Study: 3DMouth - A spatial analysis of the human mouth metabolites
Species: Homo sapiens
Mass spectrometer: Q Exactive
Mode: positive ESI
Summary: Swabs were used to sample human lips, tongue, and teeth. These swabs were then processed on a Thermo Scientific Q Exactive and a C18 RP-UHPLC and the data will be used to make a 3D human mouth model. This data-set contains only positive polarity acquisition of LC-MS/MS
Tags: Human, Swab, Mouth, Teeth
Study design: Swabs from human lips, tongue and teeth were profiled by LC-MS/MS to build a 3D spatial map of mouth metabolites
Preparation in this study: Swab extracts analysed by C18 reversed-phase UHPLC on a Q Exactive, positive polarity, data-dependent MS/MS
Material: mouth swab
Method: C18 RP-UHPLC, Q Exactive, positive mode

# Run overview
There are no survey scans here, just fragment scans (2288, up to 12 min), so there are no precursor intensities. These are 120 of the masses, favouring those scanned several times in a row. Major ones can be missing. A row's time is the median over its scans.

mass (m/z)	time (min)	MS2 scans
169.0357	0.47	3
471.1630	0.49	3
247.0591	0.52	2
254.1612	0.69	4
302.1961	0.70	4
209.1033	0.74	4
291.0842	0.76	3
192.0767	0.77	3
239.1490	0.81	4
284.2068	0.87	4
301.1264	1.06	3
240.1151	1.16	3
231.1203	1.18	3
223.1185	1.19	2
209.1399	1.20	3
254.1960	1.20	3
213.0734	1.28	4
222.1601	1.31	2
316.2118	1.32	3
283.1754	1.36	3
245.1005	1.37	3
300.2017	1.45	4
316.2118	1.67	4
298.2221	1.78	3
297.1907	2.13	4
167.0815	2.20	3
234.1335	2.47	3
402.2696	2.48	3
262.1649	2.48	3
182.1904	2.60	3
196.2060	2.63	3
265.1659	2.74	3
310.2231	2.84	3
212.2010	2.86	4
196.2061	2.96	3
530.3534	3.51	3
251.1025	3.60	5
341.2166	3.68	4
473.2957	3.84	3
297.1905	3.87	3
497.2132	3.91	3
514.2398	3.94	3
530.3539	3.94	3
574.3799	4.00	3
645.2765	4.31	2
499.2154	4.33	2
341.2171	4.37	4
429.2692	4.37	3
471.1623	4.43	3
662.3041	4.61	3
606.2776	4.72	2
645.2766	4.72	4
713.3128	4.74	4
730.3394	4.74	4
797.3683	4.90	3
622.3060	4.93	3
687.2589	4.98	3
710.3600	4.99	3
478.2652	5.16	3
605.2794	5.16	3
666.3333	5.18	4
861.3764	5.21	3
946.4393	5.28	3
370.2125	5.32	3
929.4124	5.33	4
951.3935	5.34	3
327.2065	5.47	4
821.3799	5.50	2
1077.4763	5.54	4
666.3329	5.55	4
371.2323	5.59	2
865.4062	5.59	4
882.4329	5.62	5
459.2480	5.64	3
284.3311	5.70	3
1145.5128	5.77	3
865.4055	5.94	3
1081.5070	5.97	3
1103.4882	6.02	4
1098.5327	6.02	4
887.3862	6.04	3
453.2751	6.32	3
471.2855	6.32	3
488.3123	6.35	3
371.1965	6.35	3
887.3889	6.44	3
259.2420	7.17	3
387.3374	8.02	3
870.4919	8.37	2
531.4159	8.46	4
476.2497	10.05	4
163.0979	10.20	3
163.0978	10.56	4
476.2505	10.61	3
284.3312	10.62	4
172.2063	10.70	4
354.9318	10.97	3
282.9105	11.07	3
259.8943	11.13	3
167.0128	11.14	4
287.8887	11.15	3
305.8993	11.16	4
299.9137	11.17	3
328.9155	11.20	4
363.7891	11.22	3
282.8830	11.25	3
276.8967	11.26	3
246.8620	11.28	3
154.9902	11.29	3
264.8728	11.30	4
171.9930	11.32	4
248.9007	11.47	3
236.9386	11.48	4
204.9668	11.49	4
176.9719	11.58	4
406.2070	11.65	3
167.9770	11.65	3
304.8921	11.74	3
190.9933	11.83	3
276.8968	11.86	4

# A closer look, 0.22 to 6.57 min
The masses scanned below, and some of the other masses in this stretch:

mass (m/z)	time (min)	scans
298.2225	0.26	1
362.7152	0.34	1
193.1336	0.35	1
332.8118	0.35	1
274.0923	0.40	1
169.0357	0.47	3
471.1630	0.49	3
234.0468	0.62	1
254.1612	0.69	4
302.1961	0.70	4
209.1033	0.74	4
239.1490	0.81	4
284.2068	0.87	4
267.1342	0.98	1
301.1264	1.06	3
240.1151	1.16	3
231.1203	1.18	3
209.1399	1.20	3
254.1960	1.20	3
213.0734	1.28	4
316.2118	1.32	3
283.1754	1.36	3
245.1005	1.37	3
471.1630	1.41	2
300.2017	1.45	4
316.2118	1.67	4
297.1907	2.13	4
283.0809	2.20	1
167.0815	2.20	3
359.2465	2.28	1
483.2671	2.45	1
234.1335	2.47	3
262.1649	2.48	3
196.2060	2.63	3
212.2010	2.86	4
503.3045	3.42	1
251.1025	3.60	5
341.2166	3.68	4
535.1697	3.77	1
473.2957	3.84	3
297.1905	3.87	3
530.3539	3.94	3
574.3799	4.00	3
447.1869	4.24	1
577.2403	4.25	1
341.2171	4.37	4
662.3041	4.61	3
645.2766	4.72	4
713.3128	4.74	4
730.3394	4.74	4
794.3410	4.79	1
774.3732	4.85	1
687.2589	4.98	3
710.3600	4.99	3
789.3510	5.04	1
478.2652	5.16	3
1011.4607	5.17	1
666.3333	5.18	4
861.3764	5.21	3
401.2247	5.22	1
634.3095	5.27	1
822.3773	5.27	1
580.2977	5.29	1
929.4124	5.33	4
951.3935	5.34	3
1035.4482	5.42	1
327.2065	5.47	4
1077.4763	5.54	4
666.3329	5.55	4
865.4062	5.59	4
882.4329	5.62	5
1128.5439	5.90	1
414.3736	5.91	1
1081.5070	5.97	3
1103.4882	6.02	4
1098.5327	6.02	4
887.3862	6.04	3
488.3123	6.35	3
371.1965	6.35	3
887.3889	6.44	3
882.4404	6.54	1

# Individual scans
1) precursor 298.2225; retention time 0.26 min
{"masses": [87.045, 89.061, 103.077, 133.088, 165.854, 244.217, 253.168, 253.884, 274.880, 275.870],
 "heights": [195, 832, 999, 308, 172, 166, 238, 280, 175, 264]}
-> Likely formula C13H28O6 ([M+NH4]+, ion C13H32NO6+). A better scan would help confirm this. Estimated probability 0.89.
Peak formulas, by exact mass: 103.077 = C5H11O2+; 89.061 = C4H9O2+; 87.045 = C4H7O2+

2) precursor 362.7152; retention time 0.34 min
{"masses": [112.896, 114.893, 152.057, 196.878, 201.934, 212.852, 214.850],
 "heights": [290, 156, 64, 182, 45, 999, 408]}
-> Reads as inorganic or metal-containing ion. Estimated probability 0.80.

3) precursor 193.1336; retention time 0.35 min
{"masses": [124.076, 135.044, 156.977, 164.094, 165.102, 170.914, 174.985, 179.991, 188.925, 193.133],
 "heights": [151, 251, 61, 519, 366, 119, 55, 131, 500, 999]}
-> Likely formula C11H16N2O ([M+H]+, ion C11H17N2O+).

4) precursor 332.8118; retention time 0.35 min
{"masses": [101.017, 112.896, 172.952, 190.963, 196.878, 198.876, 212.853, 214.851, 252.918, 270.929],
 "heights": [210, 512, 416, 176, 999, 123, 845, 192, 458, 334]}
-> Reads as inorganic or metal-containing ion. Estimated probability 0.80.

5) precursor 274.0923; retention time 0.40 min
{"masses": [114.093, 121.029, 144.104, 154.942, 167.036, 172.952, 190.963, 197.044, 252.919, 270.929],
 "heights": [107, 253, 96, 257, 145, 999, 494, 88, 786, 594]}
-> Tentative composition C11H16NO7+. Much of the strong signal is not assigned to this ion.

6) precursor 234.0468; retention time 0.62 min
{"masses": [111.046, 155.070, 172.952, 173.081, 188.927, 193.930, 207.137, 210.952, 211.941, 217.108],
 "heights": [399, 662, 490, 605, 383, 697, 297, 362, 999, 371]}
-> Formula: undetermined. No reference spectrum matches.

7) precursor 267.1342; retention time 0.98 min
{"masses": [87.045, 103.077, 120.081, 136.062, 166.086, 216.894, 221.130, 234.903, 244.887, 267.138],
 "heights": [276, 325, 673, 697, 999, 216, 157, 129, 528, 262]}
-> Tentative composition C13H19N2O4+. Estimated probability 0.60.
Ranked candidates for C13H18N2O4 [M+H]+: H-Thr-Phe-OH, CC(O)C(N)C(=O)NC(Cc1ccccc1)C(=O)O (0.20); other (0.80)
Peak formulas, by exact mass: 267.138 = C13H19N2O4+ precursor; 221.130 = C12H17N2O2+ (CH2O2 lost); 166.086 = C9H12NO2+ (C4H7NO2 lost); 136.062 = C4H10NO4+ (C9H9N lost); 120.081 = C8H10N+ (C5H9NO4 lost); 103.077 = C5H11O2+ (C8H8N2O2 lost); 87.045 = C4H7O2+ (C9H12N2O2 lost)

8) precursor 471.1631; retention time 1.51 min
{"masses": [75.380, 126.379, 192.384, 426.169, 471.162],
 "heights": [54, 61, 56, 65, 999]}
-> Composition C20H32KO10+; not identified further. Another ion of the same compound would help confirm this.

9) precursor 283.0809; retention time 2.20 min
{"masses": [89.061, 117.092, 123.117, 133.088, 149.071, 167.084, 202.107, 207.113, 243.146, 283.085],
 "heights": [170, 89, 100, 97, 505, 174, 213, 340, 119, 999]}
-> Low-mass fragments fit 117.092 C6H13O2+, 89.061 C4H9O2+. Possible markers: 89.061 (polyethylene glycol unit). Formula: undetermined. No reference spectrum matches.

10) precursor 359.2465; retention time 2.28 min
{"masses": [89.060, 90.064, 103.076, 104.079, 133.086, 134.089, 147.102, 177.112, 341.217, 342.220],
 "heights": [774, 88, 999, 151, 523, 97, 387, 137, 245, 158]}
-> Likely formula C15H32O8 ([M+NH4]+, ion C15H36NO8+). What was isolated is the M+1 isotope of that ion. Estimated probability 0.75.

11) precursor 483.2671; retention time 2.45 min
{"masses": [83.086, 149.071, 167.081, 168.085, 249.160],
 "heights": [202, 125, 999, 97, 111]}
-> Low-mass fragments fit 83.086 C6H11+. Candidate ion formulas, none certain: C28H39N2O3S+ 0.12. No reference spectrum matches.

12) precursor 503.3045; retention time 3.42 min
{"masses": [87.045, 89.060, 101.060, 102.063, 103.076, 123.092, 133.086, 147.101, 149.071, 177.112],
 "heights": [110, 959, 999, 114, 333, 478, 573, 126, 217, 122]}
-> Likely undecaethylene glycol, OCCOCCOCCOCCOCCOCCOCCOCCOCCOCCOCCO (C22H46O12, [M+H]+). Estimated probability 0.83.
Ranked candidates for C22H46O12 [M+H]+: undecaethylene glycol, OCCOCCOCCOCCOCCOCCOCCOCCOCCOCCOCCO (0.83); other (0.17)
Peak formulas, by exact mass: 177.112 = C8H17O4+; 147.101 = C7H15O3+; 103.076 = C5H11O2+; 101.060 = C5H9O2+; 89.060 = C4H9O2+; 87.045 = C4H7O2+

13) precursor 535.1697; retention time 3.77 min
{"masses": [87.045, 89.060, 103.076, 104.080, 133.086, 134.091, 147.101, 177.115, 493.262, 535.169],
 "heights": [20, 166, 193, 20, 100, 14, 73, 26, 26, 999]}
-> Low-mass fragments fit 89.060 C4H9O2+, 87.045 C4H7O2+. Possible markers: 89.060 (polyethylene glycol unit). Formula: undetermined. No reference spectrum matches.

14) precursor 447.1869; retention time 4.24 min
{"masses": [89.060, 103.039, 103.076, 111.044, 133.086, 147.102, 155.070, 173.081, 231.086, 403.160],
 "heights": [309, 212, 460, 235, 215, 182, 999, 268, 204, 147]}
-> Low-mass fragments fit 103.039 C4H7O3+, 89.060 C4H9O2+. Possible markers: 89.060 (polyethylene glycol unit). Candidate ion formulas, none certain: C20H31O11+ 0.48. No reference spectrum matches.

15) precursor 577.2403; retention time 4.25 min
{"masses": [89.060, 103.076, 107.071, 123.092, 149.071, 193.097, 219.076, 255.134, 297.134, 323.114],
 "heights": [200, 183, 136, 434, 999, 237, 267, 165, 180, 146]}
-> Low-mass fragments fit 107.071 C4H11O3+, 89.060 C4H9O2+. Possible markers: 89.060 (polyethylene glycol unit). Formula: undetermined. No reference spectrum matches.

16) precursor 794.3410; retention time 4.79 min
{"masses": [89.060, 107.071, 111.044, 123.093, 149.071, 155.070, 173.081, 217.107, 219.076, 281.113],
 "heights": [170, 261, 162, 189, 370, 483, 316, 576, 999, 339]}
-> Low-mass fragments fit 123.093 C7H11N2+, 107.071 C4H11O3+, 89.060 C4H9O2+. Possible markers: 89.060 (polyethylene glycol unit). Formula: undetermined. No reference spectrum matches.

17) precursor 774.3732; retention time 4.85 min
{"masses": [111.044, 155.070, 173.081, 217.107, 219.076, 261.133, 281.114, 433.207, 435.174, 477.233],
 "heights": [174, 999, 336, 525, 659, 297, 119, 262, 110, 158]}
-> Formula: undetermined. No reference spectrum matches.

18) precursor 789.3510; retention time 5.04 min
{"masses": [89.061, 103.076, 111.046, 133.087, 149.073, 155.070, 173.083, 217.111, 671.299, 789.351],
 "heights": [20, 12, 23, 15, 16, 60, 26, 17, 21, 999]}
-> Low-mass fragments fit 111.046 C6H7O2+, 89.061 C4H9O2+. Possible markers: 89.061 (polyethylene glycol unit). Formula: undetermined. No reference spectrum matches.

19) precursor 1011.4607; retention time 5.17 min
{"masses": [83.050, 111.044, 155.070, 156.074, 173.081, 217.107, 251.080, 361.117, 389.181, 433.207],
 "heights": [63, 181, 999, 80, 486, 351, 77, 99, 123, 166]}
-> Tentative composition C46H75O24+. Estimated probability 0.54.
Ranked candidates for C46H74O24 [M+H]+: O=C(O)CCCCC(=O)OCCOCCOC(=O)CCCCC(=O)OCCOCCOC(=O)CCCCC(=O)OCCOCCOC(=O)CCCCC(=O)OCCOCCOC(=O)CCCCC(=O)O (in silico) (0.10); other (0.90)
Peak formulas, by exact mass: 433.207 = C20H33O10+; 389.181 = C18H29O9+; 361.117 = C15H21O10+; 217.107 = C10H17O5+; 173.081 = C8H13O4+; 111.044 = C6H7O2+; 83.050 = C5H7O+

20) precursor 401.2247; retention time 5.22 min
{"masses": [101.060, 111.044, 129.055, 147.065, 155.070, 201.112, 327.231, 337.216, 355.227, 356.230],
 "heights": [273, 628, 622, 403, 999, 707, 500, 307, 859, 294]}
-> Formula: undetermined. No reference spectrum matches.

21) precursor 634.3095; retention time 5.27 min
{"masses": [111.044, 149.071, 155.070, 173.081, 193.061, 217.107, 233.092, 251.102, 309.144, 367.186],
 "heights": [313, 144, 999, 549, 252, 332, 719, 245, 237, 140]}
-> Candidate ion formulas, none certain: C33H45N3NaO8+ 0.09. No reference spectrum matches.

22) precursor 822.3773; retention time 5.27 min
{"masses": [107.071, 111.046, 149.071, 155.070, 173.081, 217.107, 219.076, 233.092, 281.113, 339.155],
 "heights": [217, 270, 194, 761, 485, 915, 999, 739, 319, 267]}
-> Low-mass fragments fit 111.046 C6H7O2+, 107.071 C4H11O3+. Formula: undetermined. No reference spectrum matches.

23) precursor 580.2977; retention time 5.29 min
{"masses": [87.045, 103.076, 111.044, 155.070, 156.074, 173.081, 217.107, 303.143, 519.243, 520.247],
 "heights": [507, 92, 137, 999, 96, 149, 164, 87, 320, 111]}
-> Tentative composition C26H46NO13+. Estimated probability 0.82.
Peak formulas, by exact mass: 519.243 = C24H39O12+ (C2H7NO lost); 303.143 = C14H23O7+; 217.107 = C10H17O5+; 173.081 = C8H13O4+; 111.044 = C6H7O2+; 103.076 = C5H11O2+; 87.045 = C4H7O2+

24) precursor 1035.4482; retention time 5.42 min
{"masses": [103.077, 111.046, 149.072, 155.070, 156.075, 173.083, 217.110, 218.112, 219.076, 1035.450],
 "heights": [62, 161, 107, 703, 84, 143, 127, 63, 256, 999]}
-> Low-mass fragments fit 111.046 C6H7O2+, 103.077 C5H11O2+. Formula: undetermined. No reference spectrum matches.

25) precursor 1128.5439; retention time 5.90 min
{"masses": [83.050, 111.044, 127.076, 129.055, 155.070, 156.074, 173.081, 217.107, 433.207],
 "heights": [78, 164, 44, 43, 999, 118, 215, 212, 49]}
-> Tentative composition C51H86NO26+. Estimated probability 0.67.
Peak formulas, by exact mass: 433.207 = C20H33O10+; 217.107 = C10H17O5+; 173.081 = C8H13O4+; 129.055 = C6H9O3+; 127.076 = C7H11O2+; 111.044 = C6H7O2+; 83.050 = C5H7O+

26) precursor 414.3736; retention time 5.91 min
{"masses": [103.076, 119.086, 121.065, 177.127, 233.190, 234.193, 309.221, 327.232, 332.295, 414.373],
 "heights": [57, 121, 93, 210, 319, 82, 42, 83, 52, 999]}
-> Likely formula C28H47NO ([M+H]+, ion C28H48NO+). Estimated probability 0.84.
Peak formulas, by exact mass: 414.373 = C28H48NO+ precursor; 332.295 = C22H38NO+ (C6H10 lost); 233.190 = C16H25O+ (C12H23N lost); 177.127 = C12H17O+; 121.065 = C8H9O+; 119.086 = C9H11+

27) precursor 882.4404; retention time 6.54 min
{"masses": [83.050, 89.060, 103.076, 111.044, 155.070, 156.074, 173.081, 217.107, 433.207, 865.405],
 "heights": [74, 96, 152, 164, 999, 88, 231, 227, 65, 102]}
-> Likely formula C40H64O20 ([M+NH4]+, ion C40H68NO20+). Estimated probability 0.90.
Peak formulas, by exact mass: 865.405 = C40H65O20+ (NH3 lost); 433.207 = C20H33O10+; 217.107 = C10H17O5+; 173.081 = C8H13O4+; 111.044 = C6H7O2+; 103.076 = C5H11O2+; 89.060 = C4H9O2+; 83.050 = C5H7O+

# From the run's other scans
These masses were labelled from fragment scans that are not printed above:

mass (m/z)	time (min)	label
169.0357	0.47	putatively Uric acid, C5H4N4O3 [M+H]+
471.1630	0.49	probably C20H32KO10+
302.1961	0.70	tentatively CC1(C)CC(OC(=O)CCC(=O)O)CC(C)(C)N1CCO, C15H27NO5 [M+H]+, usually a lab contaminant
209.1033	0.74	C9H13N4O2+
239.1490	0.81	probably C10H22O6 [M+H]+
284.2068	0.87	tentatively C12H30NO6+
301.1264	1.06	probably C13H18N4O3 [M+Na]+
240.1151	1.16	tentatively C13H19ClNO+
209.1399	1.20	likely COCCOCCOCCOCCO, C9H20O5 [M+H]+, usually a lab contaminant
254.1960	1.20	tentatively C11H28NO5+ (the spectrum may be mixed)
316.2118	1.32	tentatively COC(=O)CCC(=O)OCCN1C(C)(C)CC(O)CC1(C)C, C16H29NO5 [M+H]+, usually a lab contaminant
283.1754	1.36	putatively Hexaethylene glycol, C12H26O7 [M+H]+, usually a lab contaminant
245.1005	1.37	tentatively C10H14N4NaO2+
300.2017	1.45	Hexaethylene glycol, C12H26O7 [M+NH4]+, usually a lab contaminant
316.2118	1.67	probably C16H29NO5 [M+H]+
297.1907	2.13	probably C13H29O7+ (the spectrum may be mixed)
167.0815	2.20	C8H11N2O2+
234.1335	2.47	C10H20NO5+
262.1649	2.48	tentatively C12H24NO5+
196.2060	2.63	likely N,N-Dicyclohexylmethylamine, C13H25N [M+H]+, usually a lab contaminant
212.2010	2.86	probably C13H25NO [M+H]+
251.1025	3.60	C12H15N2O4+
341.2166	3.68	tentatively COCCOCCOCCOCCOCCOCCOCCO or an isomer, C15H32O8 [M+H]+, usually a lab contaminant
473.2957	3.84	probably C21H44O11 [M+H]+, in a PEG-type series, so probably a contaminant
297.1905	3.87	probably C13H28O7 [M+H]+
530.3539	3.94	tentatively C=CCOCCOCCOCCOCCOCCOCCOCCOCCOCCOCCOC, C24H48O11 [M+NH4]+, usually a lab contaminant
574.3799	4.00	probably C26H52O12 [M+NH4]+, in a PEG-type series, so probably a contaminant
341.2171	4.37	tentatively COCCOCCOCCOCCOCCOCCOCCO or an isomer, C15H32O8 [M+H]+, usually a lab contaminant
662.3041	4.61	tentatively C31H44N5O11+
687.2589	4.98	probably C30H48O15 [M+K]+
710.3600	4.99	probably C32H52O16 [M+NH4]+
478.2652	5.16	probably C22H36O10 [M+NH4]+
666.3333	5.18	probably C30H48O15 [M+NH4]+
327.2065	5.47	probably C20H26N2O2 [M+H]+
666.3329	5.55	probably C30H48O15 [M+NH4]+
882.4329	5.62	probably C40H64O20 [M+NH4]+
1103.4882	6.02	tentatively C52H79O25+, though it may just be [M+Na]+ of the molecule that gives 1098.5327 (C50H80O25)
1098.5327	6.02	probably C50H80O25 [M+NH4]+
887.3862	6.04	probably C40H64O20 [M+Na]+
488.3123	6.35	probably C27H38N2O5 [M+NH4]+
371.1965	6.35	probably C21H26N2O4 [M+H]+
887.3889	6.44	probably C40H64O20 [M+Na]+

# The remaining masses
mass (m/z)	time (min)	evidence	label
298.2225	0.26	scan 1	probably C13H28O6 [M+NH4]+
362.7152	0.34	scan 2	probably an inorganic or metal-containing ion
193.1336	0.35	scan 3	probably C11H16N2O [M+H]+
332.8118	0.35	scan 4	probably an inorganic or metal-containing ion
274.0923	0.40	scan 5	tentatively C11H16NO7+ (the spectrum may be mixed)
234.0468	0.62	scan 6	unknown
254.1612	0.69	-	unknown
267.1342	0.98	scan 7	tentatively C13H19N2O4+
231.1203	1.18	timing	probably [M+Na]+ of the molecule that gives 209.1399 (likely COCCOCCOCCOCCO), usually a lab contaminant
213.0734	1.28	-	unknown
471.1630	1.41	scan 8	probably C20H32KO10+
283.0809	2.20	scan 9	unknown
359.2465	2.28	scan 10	perhaps an isotope peak of C15H36NO8+
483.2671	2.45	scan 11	unknown
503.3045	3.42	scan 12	likely undecaethylene glycol, C22H46O12 [M+H]+, usually a lab contaminant
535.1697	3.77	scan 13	unknown
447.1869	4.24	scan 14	unknown
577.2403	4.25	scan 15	unknown
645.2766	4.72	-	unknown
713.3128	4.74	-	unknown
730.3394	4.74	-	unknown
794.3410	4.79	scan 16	unknown
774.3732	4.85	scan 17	unknown
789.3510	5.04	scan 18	unknown
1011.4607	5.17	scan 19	tentatively C46H75O24+
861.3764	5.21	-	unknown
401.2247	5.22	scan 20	unknown
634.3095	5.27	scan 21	unknown
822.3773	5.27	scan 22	unknown
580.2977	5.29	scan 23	tentatively C26H46NO13+
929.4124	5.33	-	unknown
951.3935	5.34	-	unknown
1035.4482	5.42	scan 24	unknown
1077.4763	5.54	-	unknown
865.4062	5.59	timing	probably [M+H]+ of the molecule that gives 882.4329 (C40H64O20)
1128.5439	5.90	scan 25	tentatively C51H86NO26+
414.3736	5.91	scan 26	probably C28H47NO [M+H]+
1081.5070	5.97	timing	probably [M+H]+ of the molecule that gives 1098.5327 (C50H80O25)
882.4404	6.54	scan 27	probably C40H64O20 [M+NH4]+

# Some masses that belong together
- At 1.20 min, 2 masses probably come from one molecule, likely COCCOCCOCCOCCO (C9H20O5), usually a lab contaminant: 209.1399 [M+H]+ and 231.1203 [M+Na]+.
- At 5.62 min, 2 masses probably come from one molecule, C40H64O20: 882.4329 [M+NH4]+ and 865.4062 [M+H]+.
- At 6.02 min, 2 masses probably come from one molecule, C50H80O25: 1098.5327 [M+NH4]+ and 1081.5070 [M+H]+.